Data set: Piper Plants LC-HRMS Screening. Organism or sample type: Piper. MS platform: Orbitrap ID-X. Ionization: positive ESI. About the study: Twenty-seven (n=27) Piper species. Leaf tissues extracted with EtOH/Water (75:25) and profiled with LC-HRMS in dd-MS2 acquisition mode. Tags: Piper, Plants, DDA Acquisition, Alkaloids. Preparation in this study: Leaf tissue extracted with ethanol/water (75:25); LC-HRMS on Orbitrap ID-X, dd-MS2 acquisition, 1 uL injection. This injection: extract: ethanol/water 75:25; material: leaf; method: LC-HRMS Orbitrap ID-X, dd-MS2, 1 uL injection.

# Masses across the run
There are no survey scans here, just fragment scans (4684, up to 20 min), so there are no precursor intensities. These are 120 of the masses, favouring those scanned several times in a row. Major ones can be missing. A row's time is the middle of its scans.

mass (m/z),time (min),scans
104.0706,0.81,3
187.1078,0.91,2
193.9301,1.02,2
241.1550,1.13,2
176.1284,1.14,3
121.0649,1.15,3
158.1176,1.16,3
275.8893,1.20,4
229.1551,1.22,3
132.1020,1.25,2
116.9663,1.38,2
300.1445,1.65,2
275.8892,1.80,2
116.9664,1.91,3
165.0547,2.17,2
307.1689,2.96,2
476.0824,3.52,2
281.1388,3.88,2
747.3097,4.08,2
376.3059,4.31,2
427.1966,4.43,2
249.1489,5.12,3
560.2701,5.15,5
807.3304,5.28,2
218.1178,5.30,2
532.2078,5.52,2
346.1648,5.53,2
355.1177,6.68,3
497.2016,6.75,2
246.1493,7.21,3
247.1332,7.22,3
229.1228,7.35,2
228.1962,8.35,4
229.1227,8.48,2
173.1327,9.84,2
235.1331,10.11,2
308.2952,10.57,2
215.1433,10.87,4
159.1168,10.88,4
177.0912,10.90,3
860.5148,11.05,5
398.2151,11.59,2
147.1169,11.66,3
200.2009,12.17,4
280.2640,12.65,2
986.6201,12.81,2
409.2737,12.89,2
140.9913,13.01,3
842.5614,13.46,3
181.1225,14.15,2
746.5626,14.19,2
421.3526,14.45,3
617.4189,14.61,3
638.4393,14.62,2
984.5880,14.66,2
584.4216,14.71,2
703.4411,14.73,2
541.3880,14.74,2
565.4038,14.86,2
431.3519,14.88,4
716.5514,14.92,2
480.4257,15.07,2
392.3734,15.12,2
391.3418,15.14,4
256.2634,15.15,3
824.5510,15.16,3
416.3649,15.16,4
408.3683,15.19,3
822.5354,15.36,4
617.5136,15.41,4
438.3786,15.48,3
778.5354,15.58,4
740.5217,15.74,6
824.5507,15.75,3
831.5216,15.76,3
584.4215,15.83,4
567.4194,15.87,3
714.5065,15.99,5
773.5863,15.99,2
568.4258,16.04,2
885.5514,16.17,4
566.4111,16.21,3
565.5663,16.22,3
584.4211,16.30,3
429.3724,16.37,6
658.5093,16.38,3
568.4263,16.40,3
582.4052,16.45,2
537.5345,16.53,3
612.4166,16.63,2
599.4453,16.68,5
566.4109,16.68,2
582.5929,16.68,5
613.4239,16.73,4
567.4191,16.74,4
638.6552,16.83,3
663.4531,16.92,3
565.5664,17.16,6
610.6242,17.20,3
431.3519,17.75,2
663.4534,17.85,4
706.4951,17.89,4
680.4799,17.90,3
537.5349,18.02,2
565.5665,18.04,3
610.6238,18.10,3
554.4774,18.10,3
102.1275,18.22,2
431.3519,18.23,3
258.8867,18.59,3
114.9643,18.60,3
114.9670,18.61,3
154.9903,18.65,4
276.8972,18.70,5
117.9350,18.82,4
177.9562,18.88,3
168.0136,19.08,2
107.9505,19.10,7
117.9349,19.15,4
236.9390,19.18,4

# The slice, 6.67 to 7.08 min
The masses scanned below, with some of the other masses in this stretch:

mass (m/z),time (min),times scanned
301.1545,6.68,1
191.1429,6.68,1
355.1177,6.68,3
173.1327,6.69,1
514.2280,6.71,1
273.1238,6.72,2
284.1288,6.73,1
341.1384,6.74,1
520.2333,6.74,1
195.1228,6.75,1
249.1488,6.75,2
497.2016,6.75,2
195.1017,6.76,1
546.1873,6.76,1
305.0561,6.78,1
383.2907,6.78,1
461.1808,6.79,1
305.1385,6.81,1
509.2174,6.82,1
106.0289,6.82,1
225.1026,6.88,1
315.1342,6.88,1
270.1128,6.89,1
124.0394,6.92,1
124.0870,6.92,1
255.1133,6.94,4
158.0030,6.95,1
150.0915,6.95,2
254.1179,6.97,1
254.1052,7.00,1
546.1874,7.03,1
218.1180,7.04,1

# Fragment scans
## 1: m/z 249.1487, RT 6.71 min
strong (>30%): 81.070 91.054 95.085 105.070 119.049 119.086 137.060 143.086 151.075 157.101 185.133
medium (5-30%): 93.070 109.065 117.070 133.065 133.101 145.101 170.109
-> Composition C15H21O3+; not identified further. (p = 1.00).
Assigned peaks: 81.070 C6H9+ | 91.054 C7H7+ | 93.070 C7H9+ | 95.085 C7H11+ | 105.070 C8H9+ | 109.065 C7H9O+ | 117.070 C9H9+ | 119.049 C8H7O+ | 119.086 C9H11+ | 133.065 C9H9O+ | 133.101 C10H13+ | 137.060 C8H9O2+ | 143.086 C11H11+ | 145.101 C11H13+ | 151.075 C9H11O2+ (loss of C6H10O) | 157.101 C12H13+ (loss of C3H8O3) | 170.109 C13H14+• | 185.133 C14H17+ (loss of CH2O2 + H2O)

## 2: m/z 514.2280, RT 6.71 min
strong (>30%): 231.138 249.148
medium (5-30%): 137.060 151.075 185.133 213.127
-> Ion C24H36NO11+, likely [M+NH4]+ of C24H32O11; structure open. (p = 0.92).
Assigned peaks: 137.060 C8H9O2+ | 151.075 C9H11O2+ | 185.133 C14H17+ | 213.127 C15H17O+ | 231.138 C15H19O2+ | 249.148 C15H21O3+

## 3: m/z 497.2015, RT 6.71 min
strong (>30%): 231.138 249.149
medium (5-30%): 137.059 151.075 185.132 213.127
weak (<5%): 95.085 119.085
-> Elutes with scan 2, and the two masses fit one molecule, C24H32O11, as [M+NH4]+ there and [M+H]+ here. The ion is then C24H33O11+.
Assigned peaks: 95.085 C7H11+ | 119.085 C9H11+ | 137.059 C8H9O2+ | 151.075 C9H11O2+ | 185.132 C14H17+ | 213.127 C15H17O+ | 231.138 C15H19O2+ | 249.149 C15H21O3+

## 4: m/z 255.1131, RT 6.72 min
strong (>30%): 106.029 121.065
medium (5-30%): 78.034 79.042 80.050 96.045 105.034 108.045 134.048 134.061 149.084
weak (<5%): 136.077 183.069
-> Composition C15H15N2O2+; not identified further. (p = 0.97).
Assigned peaks: 78.034 C5H4N+ | 79.042 C5H5N+• | 80.050 C5H6N+ | 96.045 C5H6NO+ | 105.034 C7H5O+ | 106.029 C6H4NO+ | 108.045 C6H6NO+ | 121.065 C8H9O+ | 134.061 C8H8NO+

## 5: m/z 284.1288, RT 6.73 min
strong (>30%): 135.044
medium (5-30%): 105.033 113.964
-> Ion formula probably C17H18NO3+. (p = 0.81).
Assigned peaks: 105.033 C7H5O+ | 135.044 C8H7O2+

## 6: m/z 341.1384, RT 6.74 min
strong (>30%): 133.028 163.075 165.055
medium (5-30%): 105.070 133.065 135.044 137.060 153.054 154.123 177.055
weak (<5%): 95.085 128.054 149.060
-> Composition C20H21O5+; not identified further. (p = 1.00).
Assigned peaks: 95.085 C7H11+ | 105.070 C8H9+ | 133.028 C8H5O2+ | 133.065 C9H9O+ | 135.044 C8H7O2+ | 137.060 C8H9O2+ | 149.060 C9H9O2+ | 153.054 C8H9O3+ | 163.075 C10H11O2+ | 165.055 C9H9O3+ | 177.055 C10H9O3+

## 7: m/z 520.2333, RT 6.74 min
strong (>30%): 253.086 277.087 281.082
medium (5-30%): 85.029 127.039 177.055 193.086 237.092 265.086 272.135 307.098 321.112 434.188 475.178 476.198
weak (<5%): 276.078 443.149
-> Ion formula probably C30H34NO7+. (p = 0.81).
Assigned peaks: 85.029 C4H5O2+ | 127.039 C6H7O3+ | 177.055 C10H9O3+ | 193.086 C11H13O3+ | 253.086 C16H13O3+ | 265.086 C17H13O3+ | 277.087 C18H13O3+ | 321.112 C20H17O4+ | 443.149 C27H23O6+

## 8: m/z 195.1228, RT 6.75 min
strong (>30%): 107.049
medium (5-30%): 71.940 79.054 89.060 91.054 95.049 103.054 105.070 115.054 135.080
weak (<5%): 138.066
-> Ion C8H19O5+, likely [M+H]+ of C8H18O5; structure open. (p = 0.86).
Assigned peaks: 79.054 C6H7+ | 89.060 C4H9O2+ | 91.054 C7H7+ | 95.049 C6H7O+ | 105.070 C8H9+ | 107.049 C7H7O+

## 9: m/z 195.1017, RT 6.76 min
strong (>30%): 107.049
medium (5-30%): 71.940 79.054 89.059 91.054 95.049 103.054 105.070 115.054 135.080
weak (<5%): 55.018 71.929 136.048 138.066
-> Ion C11H15O3+, likely [M+H]+ of C11H14O3; structure open. (p = 0.94).
Assigned peaks: 55.018 C3H3O+ | 79.054 C6H7+ | 91.054 C7H7+ | 95.049 C6H7O+ | 103.054 C8H7+ (loss of C3H8O3) | 105.070 C8H9+ (loss of C3H6O3) | 107.049 C7H7O+ (loss of C4H8O2) | 115.054 C9H7+ | 135.080 C9H11O+ (loss of C2H4O2)
Possible structures for C11H14O3 [M+H]+ (probability): 2,6-Dimethoxy-4-(1-propenyl)phenol, CC=Cc1cc(OC)c(O)c(OC)c1, p=0.17 | 2,4-dimethoxy-6-[(E)-prop-1-enyl]phenol, CC=Cc1cc(OC)cc(OC)c1O, p=0.04 | none of these, p=0.79

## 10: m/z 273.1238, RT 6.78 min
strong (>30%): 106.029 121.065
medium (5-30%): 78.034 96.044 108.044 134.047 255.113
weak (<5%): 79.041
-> Tentatively COc1ccc(C(O)CNC(=O)c2cccnc2)cc1 or a related isomer (C15H16N2O3, [M+H]+). (p = 0.51). Likely class: Pyridines and derivatives.
Assigned peaks: 78.034 C5H4N+ | 96.044 C5H6NO+ | 106.029 C6H4NO+ | 108.044 C6H6NO+ | 121.065 C8H9O+ | 255.113 C15H15N2O2+ (loss of H2O)
Possible structures for C15H16N2O3 [M+H]+ (probability): COc1ccc(C(O)CNC(=O)c2cccnc2)cc1, p=0.33 | none of these, p=0.67

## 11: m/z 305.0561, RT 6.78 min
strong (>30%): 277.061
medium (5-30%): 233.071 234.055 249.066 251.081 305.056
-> Ion formula probably C17H9N2O4+. (p = 0.70).
Assigned peaks: 233.071 C15H9N2O+ (loss of C2O3) | 234.055 C15H8NO2+ (loss of C2HNO2) | 249.066 C15H9N2O2+ (loss of C2O2) | 277.061 C16H9N2O3+ (loss of CO) | 305.056 precursor
Possible structures for C17H8N2O4 [M+H]+ (probability): 5,6-dioxobenzo[a]phenazine-9-carboxylic acid, O=C(O)c1ccc2nc3c(nc2c1)C(=O)C(=O)c1ccccc1-3, p=0.13 | N#Cc1c(-c2nc3ccccc3o2)c(=O)oc2cc(O)ccc12, p=0.04 | none of these, p=0.83

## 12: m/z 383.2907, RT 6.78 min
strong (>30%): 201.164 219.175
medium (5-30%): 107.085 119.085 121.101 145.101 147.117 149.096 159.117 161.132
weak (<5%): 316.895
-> Ion formula probably C21H39N2O4+. (p = 0.69).
Assigned peaks: 107.085 C8H11+ | 119.085 C9H11+ | 121.101 C9H13+ | 145.101 C11H13+ | 147.117 C11H15+ | 149.096 C10H13O+ | 159.117 C12H15+ | 161.132 C12H17+ | 201.164 C15H21+ | 219.175 C15H23O+

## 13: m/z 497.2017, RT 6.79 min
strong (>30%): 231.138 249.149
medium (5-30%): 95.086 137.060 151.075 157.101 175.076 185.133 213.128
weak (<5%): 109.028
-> Comes out with scan 2, and together they fit one molecule, C24H32O11, as [M+NH4]+ there and [M+H]+ here. The ion is then C24H33O11+.
Assigned peaks: 95.086 C7H11+ | 109.028 C6H5O2+ | 137.060 C8H9O2+ | 151.075 C9H11O2+ | 157.101 C12H13+ | 175.076 C11H11O2+ | 185.133 C14H17+ | 213.128 C15H17O+ | 231.138 C15H19O2+ | 249.149 C15H21O3+

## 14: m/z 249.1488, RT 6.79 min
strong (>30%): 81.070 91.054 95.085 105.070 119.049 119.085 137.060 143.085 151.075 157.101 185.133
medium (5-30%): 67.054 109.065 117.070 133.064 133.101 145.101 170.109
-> Composition C15H21O3+; not identified further. (p = 1.00).
Assigned peaks: 67.054 C5H7+ | 81.070 C6H9+ | 91.054 C7H7+ | 95.085 C7H11+ | 105.070 C8H9+ | 109.065 C7H9O+ | 117.070 C9H9+ | 119.049 C8H7O+ | 119.085 C9H11+ | 133.064 C9H9O+ | 133.101 C10H13+ | 137.060 C8H9O2+ | 143.085 C11H11+ | 145.101 C11H13+ | 151.075 C9H11O2+ (loss of C6H10O) | 157.101 C12H13+ (loss of C3H8O3) | 170.109 C13H14+• | 185.133 C14H17+ (loss of CH2O2 + H2O)

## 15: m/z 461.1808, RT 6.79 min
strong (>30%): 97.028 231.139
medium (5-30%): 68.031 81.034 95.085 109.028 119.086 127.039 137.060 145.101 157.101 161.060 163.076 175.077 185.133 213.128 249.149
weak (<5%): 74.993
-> Ion formula probably C24H29O9+. (p = 0.87).
Assigned peaks: 81.034 C5H5O+ | 95.085 C7H11+ | 97.028 C5H5O2+ | 109.028 C6H5O2+ | 119.086 C9H11+ | 127.039 C6H7O3+ | 137.060 C8H9O2+ | 145.101 C11H13+ | 157.101 C12H13+ | 161.060 C10H9O2+ | 163.076 C10H11O2+ | 185.133 C14H17+ | 213.128 C15H17O+ | 231.139 C15H19O2+ | 249.149 C15H21O3+

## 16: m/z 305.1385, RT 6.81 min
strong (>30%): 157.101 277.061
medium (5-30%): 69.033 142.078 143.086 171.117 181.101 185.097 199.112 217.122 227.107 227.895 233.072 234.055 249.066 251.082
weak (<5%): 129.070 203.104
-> Ion formula probably C17H21O5+.

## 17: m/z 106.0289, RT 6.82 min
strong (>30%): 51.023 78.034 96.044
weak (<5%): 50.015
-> Ion C6H4NO+, likely [M+H]+ of C6H3NO; structure open. (p = 0.83).
Assigned peaks: 51.023 C4H3+ (loss of C2HNO) | 78.034 C5H4N+ (loss of CO)

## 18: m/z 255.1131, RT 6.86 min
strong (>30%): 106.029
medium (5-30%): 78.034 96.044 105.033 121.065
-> Composition C15H15N2O2+; not identified further. (p = 0.97).
Assigned peaks: 78.034 C5H4N+ | 96.044 C5H6NO+ | 105.033 C7H5O+ | 106.029 C6H4NO+ | 121.065 C8H9O+

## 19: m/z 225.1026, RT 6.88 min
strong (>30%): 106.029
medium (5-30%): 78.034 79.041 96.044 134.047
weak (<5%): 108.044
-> Composition C14H13N2O+; not identified further. (p = 0.95).
Assigned peaks: 78.034 C5H4N+ | 96.044 C5H6NO+ | 106.029 C6H4NO+ | 108.044 C6H6NO+ | 134.047 C7H6N2O+•

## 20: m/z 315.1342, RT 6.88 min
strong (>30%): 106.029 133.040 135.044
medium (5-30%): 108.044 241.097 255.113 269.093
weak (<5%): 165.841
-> Ion formula probably C17H19N2O4+. (p = 0.69).
Assigned peaks: 106.029 C6H4NO+ | 108.044 C6H6NO+ | 133.040 C7H5N2O+ | 135.044 C8H7O2+ | 241.097 C14H13N2O2+ (loss of C3H6O2) | 269.093 C15H13N2O3+ (loss of C2H6O)

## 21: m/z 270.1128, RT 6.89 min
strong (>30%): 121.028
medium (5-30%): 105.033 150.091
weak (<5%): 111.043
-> Ion C16H16NO3+, likely [M+H]+ of C16H15NO3; structure open. (p = 0.74).
Assigned peaks: 105.033 C7H5O+ | 111.043 C6H7O2+ | 121.028 C7H5O2+ | 150.091 C9H12NO+
Possible structures for C16H15NO3 [M+H]+ (probability): ethyl 4-benzamidobenzoate, CCOC(=O)c1ccc(NC(=O)c2ccccc2)cc1, p=0.20 | 3-(4-ethoxyphenyl)-2H-1,3-benzoxazin-4-one, CCOc1ccc(N2COc3ccccc3C2=O)cc1, p=0.03 | 2-(4-ethoxyphenyl)-2,3-dihydro-1,3-benzoxazin-4-one, CCOc1ccc(C2NC(=O)c3ccccc3O2)cc1, p=0.03 | none of these, p=0.74

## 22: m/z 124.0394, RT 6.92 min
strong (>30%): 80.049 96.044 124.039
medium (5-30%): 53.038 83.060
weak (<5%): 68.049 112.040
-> Composition C6H6NO2+; not identified further. (p = 1.00). Likely class: Pyridines and derivatives.
Assigned peaks: 53.038 C4H5+ (loss of C2HNO2) | 68.049 C4H6N+ (loss of C2O2) | 80.049 C5H6N+ (loss of CO2) | 96.044 C5H6NO+ (loss of CO) | 124.039 precursor

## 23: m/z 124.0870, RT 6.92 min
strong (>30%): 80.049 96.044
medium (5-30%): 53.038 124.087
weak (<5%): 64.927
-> Ion C6H10N3+, likely [M+H]+ of C6H9N3; structure open. (p = 0.99).
Assigned peaks: 53.038 C4H5+ (loss of C2H5N3) | 80.049 C5H6N+ (loss of CH4N2) | 124.087 precursor
Possible structures for C6H9N3 [M+H]+ (probability): benzene-1,3,5-triamine, Nc1cc(N)cc(N)c1, p=0.12 | 2,5-dimethylpyrimidin-4-amine, Cc1ncc(C)c(N)n1, p=0.05 | 2-amino-4,6-dimethylpyrimidine, Cc1cc(C)nc(N)n1, p=0.04 | none of these, p=0.79

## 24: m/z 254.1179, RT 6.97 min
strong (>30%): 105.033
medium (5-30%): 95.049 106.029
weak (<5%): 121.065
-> Ion formula probably C16H16NO2+. (p = 0.65).
Assigned peaks: 95.049 C6H7O+ | 105.033 C7H5O+ | 106.029 C6H4NO+ | 121.065 C8H9O+

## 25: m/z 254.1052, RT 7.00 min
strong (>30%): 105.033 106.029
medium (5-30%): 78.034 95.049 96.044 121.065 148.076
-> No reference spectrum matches. Candidate ion formulas, none certain: C12H17ClN3O+ 0.53; C9H20NO5S+ 0.29; C11H17N3O2P+ 0.13. If right, neutral C12H16ClN3O, [M+H]+. Assuming C12H17ClN3O+: assigned product ions: 148.076 C9H10NO+, 121.065 C8H9O+, 106.029 C6H4NO+, 105.033 C7H5O+, 96.044 C5H6NO+, 95.049 C6H7O+, 78.034 C5H4N+.

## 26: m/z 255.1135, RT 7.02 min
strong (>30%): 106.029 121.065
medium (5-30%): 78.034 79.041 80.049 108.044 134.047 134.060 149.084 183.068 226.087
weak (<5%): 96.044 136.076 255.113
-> Composition C15H15N2O2+; not identified further. (p = 0.97).
Assigned peaks: 78.034 C5H4N+ | 79.041 C5H5N+• | 80.049 C5H6N+ | 96.044 C5H6NO+ | 106.029 C6H4NO+ | 108.044 C6H6NO+ | 121.065 C8H9O+ | 134.047 C7H6N2O+• | 134.060 C8H8NO+ | 136.076 C8H10NO+ | 255.113 precursor

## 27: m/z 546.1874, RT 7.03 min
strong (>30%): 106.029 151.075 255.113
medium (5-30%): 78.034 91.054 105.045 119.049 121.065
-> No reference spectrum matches. Candidate ion formulas, none certain: C29H28N3O8+ 0.23. Fragments with one fitting formula: 151.075 C9H11O2+, 121.065 C8H9O+, 105.045 C6H5N2+, 91.054 C7H7+, 78.034 C5H4N+.

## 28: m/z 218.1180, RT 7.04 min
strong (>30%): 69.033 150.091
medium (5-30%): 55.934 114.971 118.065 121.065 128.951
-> Composition C13H16NO2+; not identified further. (p = 0.99).
Assigned peaks: 69.033 C4H5O+ | 118.065 C8H8N+ | 121.065 C8H9O+ (loss of C5H7NO) | 150.091 C9H12NO+ (loss of C4H4O)
Possible structures for C13H17NO3 [M+H-H2O]+ (probability): COc1ccc(C(O)CNC(=O)C2CC2)cc1, p=0.07 | COc1ccccc1C(O)CNC(=O)C1CC1, p=0.03 | none of these, p=0.90

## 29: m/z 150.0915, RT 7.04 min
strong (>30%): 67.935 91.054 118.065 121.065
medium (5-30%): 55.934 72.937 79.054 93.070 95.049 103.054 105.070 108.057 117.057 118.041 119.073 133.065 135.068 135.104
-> Composition C9H12NO+; not identified further. (p = 1.00).
Assigned peaks: 79.054 C6H7+ (loss of C3H5NO) | 91.054 C7H7+ (loss of C2H5NO) | 93.070 C7H9+ (loss of C2H3NO) | 95.049 C6H7O+ (loss of C3H5N) | 103.054 C8H7+ (loss of CH5NO) | 105.070 C8H9+ (loss of CH3NO) | 108.057 C7H8O+• | 118.041 C8H6O+• | 118.065 C8H8N+ (loss of CH4O) | 119.073 C8H9N+• | 121.065 C8H9O+ (loss of CH3N) | 133.065 C9H9O+ (loss of NH3) | 135.068 C8H9NO+•

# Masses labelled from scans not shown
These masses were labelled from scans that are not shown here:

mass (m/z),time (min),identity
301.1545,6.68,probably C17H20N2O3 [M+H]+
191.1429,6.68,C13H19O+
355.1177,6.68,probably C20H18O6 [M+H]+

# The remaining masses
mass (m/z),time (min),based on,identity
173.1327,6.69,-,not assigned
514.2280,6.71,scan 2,probably C24H32O11 [M+NH4]+
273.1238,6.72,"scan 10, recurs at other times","tentatively COc1ccc(C(O)CNC(=O)c2cccnc2)cc1 or an isomer, C15H16N2O3 [M+H]+ (perhaps background, or a peak's tail)"
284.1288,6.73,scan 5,tentatively C17H18NO3+
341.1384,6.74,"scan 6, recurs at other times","C20H21O5+ (perhaps background, or a peak's tail)"
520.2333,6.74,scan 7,tentatively C30H34NO7+
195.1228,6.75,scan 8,probably C8H18O5 [M+H]+
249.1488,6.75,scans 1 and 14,C15H21O3+
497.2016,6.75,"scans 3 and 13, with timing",probably [M+H]+ of the molecule that gives 514.2280 (C24H32O11)
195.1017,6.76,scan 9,probably C11H14O3 [M+H]+
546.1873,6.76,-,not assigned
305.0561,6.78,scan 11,tentatively C17H9N2O4+
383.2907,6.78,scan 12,tentatively C21H39N2O4+
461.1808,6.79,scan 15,tentatively C24H29O9+
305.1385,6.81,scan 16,tentatively C17H21O5+
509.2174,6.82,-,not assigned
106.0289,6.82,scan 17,probably C6H3NO [M+H]+
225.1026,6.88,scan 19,C14H13N2O+
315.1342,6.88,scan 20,tentatively C17H19N2O4+
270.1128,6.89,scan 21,probably C16H15NO3 [M+H]+
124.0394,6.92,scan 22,C6H6NO2+
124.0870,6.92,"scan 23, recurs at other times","probably C6H9N3 [M+H]+ (perhaps background, or a peak's tail)"
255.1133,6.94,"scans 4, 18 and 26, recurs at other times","C15H15N2O2+ (perhaps background, or a peak's tail)"
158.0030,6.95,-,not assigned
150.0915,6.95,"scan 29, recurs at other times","C9H12NO+ (perhaps background, or a peak's tail)"
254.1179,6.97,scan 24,tentatively C16H16NO2+
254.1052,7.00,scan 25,not assigned
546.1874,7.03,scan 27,not assigned
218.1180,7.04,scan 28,C13H16NO2+

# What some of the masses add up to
- At 6.71 min, 2 masses probably come from one molecule, C24H32O11: 514.2280 [M+NH4]+ and 497.2016 [M+H]+.